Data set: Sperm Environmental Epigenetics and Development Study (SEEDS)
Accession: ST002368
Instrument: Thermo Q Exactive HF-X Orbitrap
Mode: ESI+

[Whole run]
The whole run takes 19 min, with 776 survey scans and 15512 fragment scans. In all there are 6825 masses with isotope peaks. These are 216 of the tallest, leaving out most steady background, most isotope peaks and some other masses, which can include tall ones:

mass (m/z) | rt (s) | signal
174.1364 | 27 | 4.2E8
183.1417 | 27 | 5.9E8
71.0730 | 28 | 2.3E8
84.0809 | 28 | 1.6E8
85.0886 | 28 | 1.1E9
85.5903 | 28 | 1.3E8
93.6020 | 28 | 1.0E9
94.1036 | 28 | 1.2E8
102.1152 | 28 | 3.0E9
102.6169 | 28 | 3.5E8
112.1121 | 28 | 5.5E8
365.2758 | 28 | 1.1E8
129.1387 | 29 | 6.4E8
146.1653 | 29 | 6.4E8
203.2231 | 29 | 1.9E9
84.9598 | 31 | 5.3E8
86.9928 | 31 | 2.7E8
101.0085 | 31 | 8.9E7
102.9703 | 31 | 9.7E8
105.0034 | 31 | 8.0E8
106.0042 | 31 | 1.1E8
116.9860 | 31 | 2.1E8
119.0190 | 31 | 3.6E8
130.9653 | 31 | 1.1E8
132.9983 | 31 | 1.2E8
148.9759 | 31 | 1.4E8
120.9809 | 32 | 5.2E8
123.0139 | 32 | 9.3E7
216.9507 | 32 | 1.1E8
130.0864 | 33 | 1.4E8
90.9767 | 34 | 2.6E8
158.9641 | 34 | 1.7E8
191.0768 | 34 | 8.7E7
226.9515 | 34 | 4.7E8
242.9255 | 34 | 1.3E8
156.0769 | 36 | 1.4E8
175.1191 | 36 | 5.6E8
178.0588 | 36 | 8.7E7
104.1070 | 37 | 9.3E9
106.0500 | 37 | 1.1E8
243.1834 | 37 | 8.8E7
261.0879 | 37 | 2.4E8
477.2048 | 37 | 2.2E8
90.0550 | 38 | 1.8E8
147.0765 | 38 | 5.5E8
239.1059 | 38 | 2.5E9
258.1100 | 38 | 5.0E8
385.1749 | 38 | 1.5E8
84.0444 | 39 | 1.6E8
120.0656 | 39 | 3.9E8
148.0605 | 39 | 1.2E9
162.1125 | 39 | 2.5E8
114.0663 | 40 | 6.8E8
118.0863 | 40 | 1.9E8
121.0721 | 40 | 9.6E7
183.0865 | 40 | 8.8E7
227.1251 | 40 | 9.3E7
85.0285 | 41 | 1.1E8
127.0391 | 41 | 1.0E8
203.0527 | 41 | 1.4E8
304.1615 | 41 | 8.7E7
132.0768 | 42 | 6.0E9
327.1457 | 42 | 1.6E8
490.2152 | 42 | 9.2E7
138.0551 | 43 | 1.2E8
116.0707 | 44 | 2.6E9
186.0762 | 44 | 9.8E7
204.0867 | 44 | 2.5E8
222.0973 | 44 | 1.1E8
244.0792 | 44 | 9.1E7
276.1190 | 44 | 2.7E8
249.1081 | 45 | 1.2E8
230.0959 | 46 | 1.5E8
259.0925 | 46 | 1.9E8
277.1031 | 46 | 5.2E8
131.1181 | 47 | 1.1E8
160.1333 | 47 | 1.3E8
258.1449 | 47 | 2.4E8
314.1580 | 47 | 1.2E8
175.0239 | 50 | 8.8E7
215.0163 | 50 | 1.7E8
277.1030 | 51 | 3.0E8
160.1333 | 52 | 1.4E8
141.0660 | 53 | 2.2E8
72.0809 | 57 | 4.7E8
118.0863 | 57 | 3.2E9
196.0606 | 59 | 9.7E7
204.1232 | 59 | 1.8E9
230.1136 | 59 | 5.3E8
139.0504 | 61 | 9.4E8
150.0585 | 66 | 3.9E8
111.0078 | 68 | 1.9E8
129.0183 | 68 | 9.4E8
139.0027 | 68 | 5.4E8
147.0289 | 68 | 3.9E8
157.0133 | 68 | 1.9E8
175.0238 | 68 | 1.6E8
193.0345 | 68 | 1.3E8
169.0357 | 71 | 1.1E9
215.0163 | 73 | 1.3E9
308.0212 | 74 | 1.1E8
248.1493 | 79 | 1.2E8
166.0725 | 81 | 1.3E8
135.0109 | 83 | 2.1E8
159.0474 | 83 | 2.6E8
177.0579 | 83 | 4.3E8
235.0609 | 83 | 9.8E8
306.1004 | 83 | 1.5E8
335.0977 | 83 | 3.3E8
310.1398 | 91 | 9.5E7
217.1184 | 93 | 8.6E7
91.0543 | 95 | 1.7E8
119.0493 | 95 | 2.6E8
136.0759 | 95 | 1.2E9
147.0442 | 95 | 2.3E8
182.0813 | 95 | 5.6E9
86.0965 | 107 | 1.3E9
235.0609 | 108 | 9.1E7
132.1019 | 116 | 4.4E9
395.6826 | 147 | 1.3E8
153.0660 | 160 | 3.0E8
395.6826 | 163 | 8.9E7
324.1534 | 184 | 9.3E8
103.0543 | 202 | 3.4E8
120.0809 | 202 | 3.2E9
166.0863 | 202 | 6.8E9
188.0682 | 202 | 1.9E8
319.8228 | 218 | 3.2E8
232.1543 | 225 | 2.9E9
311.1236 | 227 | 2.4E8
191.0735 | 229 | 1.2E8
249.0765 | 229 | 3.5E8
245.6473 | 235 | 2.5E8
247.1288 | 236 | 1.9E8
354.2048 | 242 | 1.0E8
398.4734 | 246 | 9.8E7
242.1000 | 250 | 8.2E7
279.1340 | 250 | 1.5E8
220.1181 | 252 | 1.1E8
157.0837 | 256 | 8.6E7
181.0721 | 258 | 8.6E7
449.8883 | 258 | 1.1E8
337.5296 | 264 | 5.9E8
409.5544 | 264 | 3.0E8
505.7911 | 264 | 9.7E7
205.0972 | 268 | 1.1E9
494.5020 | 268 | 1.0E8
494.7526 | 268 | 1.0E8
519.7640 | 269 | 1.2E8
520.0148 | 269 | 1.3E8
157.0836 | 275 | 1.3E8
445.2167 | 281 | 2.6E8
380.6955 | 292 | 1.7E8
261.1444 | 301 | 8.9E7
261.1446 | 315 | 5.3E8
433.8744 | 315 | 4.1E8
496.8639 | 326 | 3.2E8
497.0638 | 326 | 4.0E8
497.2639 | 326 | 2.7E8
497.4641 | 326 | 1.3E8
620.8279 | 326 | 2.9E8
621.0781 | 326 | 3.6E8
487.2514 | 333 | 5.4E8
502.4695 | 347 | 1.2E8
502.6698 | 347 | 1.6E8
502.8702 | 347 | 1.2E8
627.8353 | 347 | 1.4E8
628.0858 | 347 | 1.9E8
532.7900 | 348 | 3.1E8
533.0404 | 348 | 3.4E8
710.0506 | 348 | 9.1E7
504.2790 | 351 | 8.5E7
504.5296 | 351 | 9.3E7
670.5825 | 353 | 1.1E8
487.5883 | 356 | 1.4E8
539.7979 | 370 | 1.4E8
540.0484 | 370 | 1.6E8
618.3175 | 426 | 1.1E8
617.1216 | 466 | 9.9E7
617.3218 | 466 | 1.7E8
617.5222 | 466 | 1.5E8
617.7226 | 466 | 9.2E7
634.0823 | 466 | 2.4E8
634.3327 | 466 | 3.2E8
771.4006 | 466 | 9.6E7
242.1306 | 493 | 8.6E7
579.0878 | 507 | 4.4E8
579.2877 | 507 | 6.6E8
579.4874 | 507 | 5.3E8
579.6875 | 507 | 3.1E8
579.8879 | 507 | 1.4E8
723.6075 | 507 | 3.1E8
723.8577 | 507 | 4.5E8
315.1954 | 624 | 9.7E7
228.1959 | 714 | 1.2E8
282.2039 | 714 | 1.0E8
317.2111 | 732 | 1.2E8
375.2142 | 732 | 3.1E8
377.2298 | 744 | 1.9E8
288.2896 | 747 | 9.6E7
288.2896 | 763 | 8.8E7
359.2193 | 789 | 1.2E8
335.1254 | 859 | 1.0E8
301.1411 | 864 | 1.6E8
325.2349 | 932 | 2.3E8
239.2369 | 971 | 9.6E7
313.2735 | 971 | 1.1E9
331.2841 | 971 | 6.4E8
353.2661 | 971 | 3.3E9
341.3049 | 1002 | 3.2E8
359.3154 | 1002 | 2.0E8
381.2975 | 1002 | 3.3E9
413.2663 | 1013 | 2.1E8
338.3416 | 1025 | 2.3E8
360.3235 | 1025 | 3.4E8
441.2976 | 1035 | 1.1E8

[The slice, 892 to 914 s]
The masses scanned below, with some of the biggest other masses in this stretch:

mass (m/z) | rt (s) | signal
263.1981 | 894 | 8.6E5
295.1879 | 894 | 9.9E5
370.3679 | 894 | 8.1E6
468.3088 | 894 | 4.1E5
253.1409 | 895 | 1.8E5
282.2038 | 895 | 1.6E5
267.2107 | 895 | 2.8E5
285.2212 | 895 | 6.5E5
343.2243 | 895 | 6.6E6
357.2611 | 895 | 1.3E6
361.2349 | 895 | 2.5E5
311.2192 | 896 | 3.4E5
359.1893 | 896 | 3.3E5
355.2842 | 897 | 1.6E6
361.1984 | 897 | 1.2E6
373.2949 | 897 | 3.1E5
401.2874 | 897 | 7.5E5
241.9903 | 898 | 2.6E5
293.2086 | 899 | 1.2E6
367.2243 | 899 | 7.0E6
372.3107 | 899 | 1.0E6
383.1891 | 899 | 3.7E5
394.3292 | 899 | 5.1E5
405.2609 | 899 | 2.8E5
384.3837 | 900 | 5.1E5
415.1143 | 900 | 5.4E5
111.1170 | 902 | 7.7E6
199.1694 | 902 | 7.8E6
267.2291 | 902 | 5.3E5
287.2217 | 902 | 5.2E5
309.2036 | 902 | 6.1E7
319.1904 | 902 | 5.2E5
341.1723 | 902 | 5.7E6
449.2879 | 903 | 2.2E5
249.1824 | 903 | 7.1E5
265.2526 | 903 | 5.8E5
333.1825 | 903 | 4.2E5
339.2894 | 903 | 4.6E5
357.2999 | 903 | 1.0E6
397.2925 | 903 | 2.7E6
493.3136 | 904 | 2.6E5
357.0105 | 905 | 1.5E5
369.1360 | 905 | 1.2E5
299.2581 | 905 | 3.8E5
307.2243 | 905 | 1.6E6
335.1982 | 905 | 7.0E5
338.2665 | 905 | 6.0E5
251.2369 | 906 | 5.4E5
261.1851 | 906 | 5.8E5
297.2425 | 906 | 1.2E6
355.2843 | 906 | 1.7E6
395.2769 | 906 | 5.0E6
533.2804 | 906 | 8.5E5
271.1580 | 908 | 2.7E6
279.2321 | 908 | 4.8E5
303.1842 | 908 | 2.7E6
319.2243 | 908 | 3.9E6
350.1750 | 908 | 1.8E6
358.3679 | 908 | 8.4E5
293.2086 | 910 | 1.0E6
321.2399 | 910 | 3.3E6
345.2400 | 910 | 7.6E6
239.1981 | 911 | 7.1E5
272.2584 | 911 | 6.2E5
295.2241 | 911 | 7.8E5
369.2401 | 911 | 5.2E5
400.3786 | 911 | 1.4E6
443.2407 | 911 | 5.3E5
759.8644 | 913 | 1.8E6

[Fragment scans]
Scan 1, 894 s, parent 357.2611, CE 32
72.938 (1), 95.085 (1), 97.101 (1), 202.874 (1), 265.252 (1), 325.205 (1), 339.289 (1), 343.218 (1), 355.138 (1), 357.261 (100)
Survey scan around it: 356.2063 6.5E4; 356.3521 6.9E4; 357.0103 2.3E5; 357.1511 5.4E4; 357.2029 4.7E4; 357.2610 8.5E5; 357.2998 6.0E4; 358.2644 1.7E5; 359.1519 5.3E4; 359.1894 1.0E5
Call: Ion formula C18H38NaO5+; adduct and structure open. Another ion of the same compound would help confirm this.

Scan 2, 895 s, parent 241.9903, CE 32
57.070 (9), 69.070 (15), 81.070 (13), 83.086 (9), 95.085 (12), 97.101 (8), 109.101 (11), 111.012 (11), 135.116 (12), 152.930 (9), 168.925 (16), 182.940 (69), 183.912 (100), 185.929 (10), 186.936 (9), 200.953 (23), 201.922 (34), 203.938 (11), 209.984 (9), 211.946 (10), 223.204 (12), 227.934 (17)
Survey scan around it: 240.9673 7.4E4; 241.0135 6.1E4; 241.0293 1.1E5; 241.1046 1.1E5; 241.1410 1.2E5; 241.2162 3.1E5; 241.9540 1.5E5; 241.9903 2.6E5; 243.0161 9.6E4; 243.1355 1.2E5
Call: Likely inorganic or metal-containing ion.

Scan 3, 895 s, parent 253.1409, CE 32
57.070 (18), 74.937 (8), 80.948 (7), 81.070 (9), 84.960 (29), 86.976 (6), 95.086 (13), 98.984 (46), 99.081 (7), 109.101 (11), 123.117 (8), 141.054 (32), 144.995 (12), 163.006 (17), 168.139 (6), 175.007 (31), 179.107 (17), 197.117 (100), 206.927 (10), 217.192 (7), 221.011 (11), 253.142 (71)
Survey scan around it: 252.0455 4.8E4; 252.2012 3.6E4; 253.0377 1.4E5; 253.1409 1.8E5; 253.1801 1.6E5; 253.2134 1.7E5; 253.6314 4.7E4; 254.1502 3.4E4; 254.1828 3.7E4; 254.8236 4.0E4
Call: Tentative composition C12H22NaO4+. This spectrum alone may not be enough to confirm it. The spectrum may be mixed.
Annotated peaks:
253.142 C12H22NaO4+ precursor
197.117 C11H17O3+
179.107 C11H15O2+
141.054 C7H9O3+
123.117 C9H15+ (C3H7NaO4 lost)
109.101 C8H13+ (C4H9NaO4 lost)
99.081 C6H11O+ (C6H11NaO3 lost)
95.086 C7H11+ (C5H11NaO4 lost)
81.070 C6H9+ (C6H13NaO4 lost)
57.070 C4H9+ (C8H13NaO4 lost)

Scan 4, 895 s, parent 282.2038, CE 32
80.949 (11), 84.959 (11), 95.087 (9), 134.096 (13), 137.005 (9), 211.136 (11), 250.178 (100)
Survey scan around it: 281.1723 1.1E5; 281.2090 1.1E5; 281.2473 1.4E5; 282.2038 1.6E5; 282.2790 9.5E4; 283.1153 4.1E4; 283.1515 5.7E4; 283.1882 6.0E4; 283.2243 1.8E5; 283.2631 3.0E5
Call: Precursor loses CH4O to 250.178.

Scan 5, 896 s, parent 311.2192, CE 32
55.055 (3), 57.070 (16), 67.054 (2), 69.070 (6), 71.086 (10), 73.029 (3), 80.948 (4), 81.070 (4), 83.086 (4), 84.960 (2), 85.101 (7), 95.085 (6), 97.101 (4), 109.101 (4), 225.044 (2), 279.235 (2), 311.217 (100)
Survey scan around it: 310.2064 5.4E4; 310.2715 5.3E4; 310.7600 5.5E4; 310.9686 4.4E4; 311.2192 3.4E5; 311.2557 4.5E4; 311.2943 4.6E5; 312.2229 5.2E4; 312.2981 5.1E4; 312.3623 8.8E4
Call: Tentative composition C16H32NaO4+. The spectrum may be mixed.
Annotated peaks:
311.217 C16H32NaO4+ precursor
109.101 C8H13+
97.101 C7H13+
95.085 C7H11+
85.101 C6H13+
83.086 C6H11+
81.070 C6H9+
73.029 C3H5O2+
71.086 C5H11+
69.070 C5H9+
67.054 C5H7+
57.070 C4H9+
55.055 C4H7+

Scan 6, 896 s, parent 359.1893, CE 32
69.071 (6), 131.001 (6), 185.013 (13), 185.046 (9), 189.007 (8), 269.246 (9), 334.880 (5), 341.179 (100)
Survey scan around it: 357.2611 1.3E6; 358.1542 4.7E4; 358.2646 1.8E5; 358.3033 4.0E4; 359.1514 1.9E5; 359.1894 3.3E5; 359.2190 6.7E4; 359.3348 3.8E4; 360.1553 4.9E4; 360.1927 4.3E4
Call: Likely metal adduct ion.

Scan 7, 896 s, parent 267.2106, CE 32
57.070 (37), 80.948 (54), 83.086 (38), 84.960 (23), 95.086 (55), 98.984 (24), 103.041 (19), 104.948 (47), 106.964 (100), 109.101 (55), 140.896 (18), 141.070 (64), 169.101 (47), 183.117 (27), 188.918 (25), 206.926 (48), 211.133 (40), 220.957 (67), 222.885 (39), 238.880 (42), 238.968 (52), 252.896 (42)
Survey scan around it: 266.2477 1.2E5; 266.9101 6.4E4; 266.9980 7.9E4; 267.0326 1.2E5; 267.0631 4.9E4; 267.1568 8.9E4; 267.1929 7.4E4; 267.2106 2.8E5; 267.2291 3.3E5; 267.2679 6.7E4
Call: Ion formula C20H27+; adduct and structure open. Another ion of the same compound would help confirm this. The spectrum may be mixed.

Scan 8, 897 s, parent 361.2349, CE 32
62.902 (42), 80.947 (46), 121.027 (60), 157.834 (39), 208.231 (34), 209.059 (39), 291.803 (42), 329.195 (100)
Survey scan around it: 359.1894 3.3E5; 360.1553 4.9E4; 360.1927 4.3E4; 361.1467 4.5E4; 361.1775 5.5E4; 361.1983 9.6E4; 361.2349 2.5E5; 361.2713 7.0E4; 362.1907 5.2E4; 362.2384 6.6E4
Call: Ion formula C20H34NaO4+; adduct and structure open. Another ion of the same compound would help confirm this. The spectrum may be mixed.

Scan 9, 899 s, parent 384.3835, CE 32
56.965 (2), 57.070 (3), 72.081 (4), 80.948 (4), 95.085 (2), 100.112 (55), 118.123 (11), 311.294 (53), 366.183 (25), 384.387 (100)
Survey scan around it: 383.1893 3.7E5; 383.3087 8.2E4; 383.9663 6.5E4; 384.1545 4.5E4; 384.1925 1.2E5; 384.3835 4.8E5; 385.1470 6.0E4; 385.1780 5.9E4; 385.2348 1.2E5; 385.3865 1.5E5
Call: By mass alone: 118.123 C6H16NO+, 100.112 C6H14N+, 72.081 C4H10N+.

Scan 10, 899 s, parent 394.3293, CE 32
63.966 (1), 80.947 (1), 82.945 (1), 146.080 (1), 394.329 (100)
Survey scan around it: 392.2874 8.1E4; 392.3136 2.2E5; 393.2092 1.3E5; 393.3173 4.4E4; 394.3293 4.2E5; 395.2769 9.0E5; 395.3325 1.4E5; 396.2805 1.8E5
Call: Ion formula C22H45NNaO3+; adduct and structure open. Another ion of the same compound would help confirm this.

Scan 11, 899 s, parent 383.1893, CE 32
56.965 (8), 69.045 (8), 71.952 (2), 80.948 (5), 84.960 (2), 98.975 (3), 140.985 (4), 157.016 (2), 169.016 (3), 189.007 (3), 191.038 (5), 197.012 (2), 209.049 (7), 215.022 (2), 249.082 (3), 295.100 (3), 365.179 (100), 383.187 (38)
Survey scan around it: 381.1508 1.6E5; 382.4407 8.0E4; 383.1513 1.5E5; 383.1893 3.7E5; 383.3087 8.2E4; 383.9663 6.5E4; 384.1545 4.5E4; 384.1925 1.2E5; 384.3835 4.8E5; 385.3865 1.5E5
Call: Precursor loses H2O to 365.179. By mass alone: 69.045 C3H5N2+.

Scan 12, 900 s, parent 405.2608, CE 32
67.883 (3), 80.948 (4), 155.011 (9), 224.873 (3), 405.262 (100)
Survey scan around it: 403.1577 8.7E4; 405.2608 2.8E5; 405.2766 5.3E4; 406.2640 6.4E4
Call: Tentative composition C22H38NaO5+. This scan alone may not settle the call.

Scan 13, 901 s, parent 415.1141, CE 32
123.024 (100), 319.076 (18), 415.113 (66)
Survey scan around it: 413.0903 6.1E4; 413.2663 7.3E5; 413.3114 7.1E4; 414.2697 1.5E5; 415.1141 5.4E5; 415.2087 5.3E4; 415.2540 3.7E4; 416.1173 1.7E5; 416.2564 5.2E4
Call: C26H17F2O3+; most likely C26H16F2O3 as [M+H]+. No structure assigned. Likely class: Benzene and substituted derivatives.
Annotated peaks:
415.113 C26H17F2O3+ precursor
123.024 C7H4FO+

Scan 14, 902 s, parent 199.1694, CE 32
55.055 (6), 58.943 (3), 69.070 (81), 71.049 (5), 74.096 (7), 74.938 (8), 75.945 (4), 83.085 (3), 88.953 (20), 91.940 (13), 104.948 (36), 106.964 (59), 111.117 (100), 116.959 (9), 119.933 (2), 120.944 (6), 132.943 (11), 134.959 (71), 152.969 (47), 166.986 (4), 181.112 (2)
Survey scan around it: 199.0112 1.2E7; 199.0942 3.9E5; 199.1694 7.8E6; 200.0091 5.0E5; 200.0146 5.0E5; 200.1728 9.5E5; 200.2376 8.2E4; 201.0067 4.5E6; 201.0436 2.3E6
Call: Ion formula C12H23O2+; adduct and structure open. Much of the strong signal is not assigned to this ion. The spectrum may be mixed.

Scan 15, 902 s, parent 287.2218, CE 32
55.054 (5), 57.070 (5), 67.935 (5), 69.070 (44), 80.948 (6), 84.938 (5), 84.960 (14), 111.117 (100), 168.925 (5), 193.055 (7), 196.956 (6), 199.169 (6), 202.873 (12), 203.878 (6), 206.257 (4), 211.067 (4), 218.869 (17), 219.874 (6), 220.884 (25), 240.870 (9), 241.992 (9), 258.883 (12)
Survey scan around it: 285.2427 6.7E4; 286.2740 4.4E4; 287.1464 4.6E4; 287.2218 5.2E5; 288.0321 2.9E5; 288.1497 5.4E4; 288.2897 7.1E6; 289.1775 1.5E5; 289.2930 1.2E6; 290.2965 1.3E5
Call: [M+H]+ of C16H30O4, probably 2,2,4-Trimethyl-1,3-pentadienol diisobutyrate, CC(C)C(=O)OCC(C)(C)C(OC(=O)C(C)C)C(C)C.
Candidates for C16H30O4 [M+H]+, with the chance of each:
2,2,4-Trimethyl-1,3-pentadienol diisobutyrate, CC(C)C(=O)OCC(C)(C)C(OC(=O)C(C)C)C(C)C (0.80)
2,4,4-trimethylpentane-1,3-diyl bis(2-methylpropanoate), CC(C)C(=O)OCC(C)C(OC(=O)C(C)C)C(C)(C)C (0.04)
other (0.16)
Annotated peaks:
199.169 C12H23O2+ (C4H8O2 lost)
111.117 C8H15+ (C8H16O4 lost)
69.070 C5H9+
57.070 C4H9+
55.054 C4H7+

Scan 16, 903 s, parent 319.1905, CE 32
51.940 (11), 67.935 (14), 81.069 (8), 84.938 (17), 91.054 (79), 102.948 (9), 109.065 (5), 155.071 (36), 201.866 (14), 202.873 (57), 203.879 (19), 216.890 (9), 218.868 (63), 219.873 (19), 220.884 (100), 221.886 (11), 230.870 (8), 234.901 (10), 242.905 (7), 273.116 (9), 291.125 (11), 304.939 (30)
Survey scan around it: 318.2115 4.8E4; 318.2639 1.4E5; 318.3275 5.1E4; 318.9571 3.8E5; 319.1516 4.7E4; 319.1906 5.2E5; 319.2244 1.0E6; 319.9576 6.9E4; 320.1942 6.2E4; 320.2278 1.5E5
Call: Tentative composition C19H27O4+. The spectrum may be mixed.

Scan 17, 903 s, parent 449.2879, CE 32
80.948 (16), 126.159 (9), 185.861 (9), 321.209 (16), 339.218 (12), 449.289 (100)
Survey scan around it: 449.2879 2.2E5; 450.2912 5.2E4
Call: Ion formula C24H42NaO6+; adduct and structure open. This scan alone may not settle the call.

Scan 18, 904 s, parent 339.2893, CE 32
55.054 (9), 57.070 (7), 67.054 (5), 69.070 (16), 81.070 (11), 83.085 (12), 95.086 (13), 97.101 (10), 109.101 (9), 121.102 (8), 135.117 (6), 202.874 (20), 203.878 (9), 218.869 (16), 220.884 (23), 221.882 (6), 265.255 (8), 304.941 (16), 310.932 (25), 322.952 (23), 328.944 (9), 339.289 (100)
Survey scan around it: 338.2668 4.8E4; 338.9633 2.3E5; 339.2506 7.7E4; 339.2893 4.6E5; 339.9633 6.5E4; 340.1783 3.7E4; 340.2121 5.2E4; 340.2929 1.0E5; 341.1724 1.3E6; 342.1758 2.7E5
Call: Tentative composition C21H39O3+.

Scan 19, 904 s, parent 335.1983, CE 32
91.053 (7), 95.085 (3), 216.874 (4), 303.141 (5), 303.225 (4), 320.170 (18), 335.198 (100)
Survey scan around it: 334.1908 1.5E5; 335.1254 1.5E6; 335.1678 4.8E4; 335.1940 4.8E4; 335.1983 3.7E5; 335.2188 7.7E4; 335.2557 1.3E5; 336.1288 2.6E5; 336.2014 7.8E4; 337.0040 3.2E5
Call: Ion formula C21H28NaO2+; adduct and structure open. This scan alone may not settle the call. The spectrum may be mixed.

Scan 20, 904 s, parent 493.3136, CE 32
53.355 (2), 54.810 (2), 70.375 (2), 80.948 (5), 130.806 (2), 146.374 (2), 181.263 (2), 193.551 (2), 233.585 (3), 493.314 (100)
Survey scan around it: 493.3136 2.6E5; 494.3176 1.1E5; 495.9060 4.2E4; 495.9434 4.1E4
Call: Ion formula C26H46NaO7+; adduct and structure open. This scan alone may not settle the call.

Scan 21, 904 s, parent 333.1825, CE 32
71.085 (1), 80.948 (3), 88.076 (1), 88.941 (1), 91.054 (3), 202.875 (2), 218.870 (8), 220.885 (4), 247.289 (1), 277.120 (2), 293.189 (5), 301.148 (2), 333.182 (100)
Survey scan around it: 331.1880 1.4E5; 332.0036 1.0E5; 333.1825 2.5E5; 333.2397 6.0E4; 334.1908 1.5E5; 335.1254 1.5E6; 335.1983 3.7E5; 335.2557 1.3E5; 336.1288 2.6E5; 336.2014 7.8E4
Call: Tentative composition C18H30KO3+. Another ion of the same compound would help confirm this.

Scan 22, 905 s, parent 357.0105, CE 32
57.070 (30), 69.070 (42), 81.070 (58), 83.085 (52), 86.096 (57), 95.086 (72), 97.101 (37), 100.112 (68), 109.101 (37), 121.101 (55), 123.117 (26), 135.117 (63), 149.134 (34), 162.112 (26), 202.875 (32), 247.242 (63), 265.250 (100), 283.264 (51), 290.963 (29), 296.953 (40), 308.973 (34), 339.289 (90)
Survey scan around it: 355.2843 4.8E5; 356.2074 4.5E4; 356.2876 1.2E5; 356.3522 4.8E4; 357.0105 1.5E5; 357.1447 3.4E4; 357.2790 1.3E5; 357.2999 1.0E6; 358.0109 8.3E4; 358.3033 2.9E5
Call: Likely inorganic or metal-containing ion. This scan alone may not settle the call. The spectrum may be mixed.

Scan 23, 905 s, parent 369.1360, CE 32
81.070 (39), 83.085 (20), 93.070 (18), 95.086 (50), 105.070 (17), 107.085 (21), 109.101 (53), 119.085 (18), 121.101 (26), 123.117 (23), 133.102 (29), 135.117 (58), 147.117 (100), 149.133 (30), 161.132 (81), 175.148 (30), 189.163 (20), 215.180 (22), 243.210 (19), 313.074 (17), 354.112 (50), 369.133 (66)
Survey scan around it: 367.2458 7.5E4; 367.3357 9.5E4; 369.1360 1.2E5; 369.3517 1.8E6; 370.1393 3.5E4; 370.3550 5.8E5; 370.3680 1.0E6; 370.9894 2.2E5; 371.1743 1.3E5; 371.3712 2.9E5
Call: By mass alone: 161.132 C12H17+, 149.133 C11H17+, 147.117 C11H15+, 135.117 C10H15+, 133.102 C10H13+, 123.117 C9H15+, 121.101 C9H13+, 119.085 C9H11+, 109.101 C8H13+, 107.085 C8H11+, 105.070 C8H9+, 95.086 C7H11+, 93.070 C7H9+, 83.085 C6H11+, 81.070 C6H9+. Formula candidates: C21H22ClN2O2+, score 0.49; C20H22N2O3P+, score 0.36. The spectrum may be mixed.

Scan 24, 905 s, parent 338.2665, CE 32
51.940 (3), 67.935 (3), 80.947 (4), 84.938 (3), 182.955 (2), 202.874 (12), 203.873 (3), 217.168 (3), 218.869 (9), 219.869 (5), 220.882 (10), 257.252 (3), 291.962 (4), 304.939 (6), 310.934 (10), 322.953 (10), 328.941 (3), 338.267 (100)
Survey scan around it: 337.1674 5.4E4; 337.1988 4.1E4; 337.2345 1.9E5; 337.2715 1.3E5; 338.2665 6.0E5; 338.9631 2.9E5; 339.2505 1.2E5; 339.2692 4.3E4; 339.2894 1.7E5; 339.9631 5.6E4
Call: Ion formula C18H37NNaO3+; adduct and structure open. Another ion of the same compound would help confirm this.

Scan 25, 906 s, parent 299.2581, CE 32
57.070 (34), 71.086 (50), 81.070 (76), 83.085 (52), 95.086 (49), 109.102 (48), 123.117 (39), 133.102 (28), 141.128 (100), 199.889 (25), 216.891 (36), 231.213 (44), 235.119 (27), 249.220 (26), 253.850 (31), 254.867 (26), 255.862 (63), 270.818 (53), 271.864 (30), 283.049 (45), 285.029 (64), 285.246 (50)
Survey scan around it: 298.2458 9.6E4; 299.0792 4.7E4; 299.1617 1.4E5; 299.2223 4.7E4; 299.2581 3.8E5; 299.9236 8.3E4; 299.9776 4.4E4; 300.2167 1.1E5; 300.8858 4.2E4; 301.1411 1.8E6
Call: Tentative composition C18H35O3+. The spectrum may be mixed.

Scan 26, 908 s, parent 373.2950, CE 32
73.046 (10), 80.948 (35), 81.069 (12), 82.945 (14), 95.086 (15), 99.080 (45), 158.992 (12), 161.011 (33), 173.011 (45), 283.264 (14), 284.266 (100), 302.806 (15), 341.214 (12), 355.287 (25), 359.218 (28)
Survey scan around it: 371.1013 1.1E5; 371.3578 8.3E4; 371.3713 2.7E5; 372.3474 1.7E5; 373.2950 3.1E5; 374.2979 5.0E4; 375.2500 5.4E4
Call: Tentative composition C21H41O5+. Much of the strong signal is not assigned to this ion.

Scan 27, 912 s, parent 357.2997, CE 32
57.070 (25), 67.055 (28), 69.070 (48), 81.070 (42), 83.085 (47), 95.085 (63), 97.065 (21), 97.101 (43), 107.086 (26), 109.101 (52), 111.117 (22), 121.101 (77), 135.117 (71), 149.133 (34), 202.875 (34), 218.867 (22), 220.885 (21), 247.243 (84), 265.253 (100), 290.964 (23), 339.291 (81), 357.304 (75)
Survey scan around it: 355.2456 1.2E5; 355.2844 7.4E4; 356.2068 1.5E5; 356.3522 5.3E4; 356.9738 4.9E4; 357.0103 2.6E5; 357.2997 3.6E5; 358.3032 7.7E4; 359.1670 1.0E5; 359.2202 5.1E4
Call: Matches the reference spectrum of MG 18:1: C21H40O4, ion [M+H]+.
Annotated peaks:
357.304 C21H41O4+ precursor
265.253 C18H33O+ (C3H8O3 lost)
247.243 C18H31+
149.133 C11H17+
135.117 C10H15+
121.101 C9H13+
111.117 C8H15+
109.101 C8H13+
107.086 C8H11+
97.101 C7H13+
97.065 C6H9O+
95.085 C7H11+
83.085 C6H11+
81.070 C6H9+
69.070 C5H9+
67.055 C5H7+
57.070 C4H9+

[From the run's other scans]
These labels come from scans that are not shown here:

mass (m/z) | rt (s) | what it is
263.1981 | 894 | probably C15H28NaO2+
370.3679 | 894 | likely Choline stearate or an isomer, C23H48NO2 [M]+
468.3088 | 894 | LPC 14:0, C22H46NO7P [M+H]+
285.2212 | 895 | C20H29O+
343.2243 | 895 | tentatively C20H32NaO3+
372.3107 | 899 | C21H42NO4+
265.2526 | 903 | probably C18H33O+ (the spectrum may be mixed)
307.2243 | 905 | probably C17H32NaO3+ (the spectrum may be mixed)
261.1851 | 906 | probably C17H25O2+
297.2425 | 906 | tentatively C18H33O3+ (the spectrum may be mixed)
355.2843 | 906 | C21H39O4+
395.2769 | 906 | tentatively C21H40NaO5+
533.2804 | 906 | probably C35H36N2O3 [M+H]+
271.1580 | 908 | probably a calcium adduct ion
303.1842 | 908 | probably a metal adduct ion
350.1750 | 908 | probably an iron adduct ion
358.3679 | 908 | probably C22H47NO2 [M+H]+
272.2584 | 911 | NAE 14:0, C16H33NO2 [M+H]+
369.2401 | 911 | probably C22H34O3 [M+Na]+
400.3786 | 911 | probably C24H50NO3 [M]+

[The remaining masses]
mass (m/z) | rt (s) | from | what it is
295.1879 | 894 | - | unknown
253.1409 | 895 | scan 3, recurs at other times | tentatively C12H22NaO4+ (the spectrum may be mixed) (perhaps background, or a peak's tail)
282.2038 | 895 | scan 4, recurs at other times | unknown (perhaps background, or a peak's tail)
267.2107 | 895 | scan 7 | probably C20H27+ (the spectrum may be mixed)
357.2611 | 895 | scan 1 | probably C18H38NaO5+
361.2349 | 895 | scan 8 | probably C20H34NaO4+ (the spectrum may be mixed)
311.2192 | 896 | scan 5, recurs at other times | tentatively C16H32NaO4+ (the spectrum may be mixed) (perhaps background, or a peak's tail)
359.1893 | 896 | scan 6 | probably a metal adduct ion
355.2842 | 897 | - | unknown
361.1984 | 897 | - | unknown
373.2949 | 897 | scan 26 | tentatively C21H41O5+ (the spectrum may be mixed)
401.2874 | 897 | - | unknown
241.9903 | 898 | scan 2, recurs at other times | probably an inorganic or metal-containing ion (perhaps background, or a peak's tail)
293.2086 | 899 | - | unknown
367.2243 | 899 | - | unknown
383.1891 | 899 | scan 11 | unknown
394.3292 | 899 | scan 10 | probably C22H45NNaO3+
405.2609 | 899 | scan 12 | tentatively C22H38NaO5+
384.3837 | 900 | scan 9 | unknown
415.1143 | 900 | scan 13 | probably C26H16F2O3 [M+H]+
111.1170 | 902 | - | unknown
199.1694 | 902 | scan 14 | probably C12H23O2+ (the spectrum may be mixed)
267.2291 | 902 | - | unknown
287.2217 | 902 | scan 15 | likely 2,2,4-Trimethyl-1,3-pentadienol diisobutyrate, C16H30O4 [M+H]+, usually a lab contaminant
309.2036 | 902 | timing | probably [M+Na]+ of the molecule that gives 287.2217 (C16H30O4), usually a lab contaminant
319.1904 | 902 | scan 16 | tentatively C19H27O4+ (the spectrum may be mixed)
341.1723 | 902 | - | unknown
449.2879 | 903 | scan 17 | probably C24H42NaO6+
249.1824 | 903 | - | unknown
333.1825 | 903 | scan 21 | tentatively C18H30KO3+
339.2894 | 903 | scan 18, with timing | probably [M+H-H2O]+ of the molecule that gives 357.2999 (putatively MG 18:1)
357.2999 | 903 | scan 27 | putatively MG 18:1, C21H40O4 [M+H]+
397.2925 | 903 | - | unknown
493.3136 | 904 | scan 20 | probably C26H46NaO7+
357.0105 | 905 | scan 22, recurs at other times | probably an inorganic or metal-containing ion (perhaps background, or a peak's tail)
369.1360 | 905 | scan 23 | unknown
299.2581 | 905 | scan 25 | tentatively C18H35O3+ (the spectrum may be mixed)
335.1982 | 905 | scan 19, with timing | probably C21H28NaO2+ (the spectrum may be mixed), though it may just be [M+K]+ of the molecule that gives 297.2425 (tentatively C18H32O3)
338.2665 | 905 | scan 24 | probably C18H37NNaO3+
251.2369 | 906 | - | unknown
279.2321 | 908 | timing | probably [M+H-H2O]+ of the molecule that gives 297.2425 (tentatively C18H32O3)
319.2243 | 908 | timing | probably [M+Na]+ of the molecule that gives 297.2425 (tentatively C18H32O3)
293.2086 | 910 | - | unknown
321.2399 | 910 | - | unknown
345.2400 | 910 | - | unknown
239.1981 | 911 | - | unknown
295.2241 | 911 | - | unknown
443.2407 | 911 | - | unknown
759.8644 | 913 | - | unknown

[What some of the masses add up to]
- At 902 s, 2 masses probably come from one molecule, likely 2,2,4-Trimethyl-1,3-pentadienol diisobutyrate (C16H30O4), usually a lab contaminant: 287.2217 [M+H]+ and 309.2036 [M+Na]+.
- At 903 s, 2 masses probably come from one molecule, putatively MG 18:1 (C21H40O4): 357.2999 [M+H]+ and 339.2894 [M+H-H2O]+.
- At 906 s, 3 masses probably come from one molecule, C18H32O3: 297.2425 [M+H]+, 319.2243 [M+Na]+ and 279.2321 [M+H-H2O]+.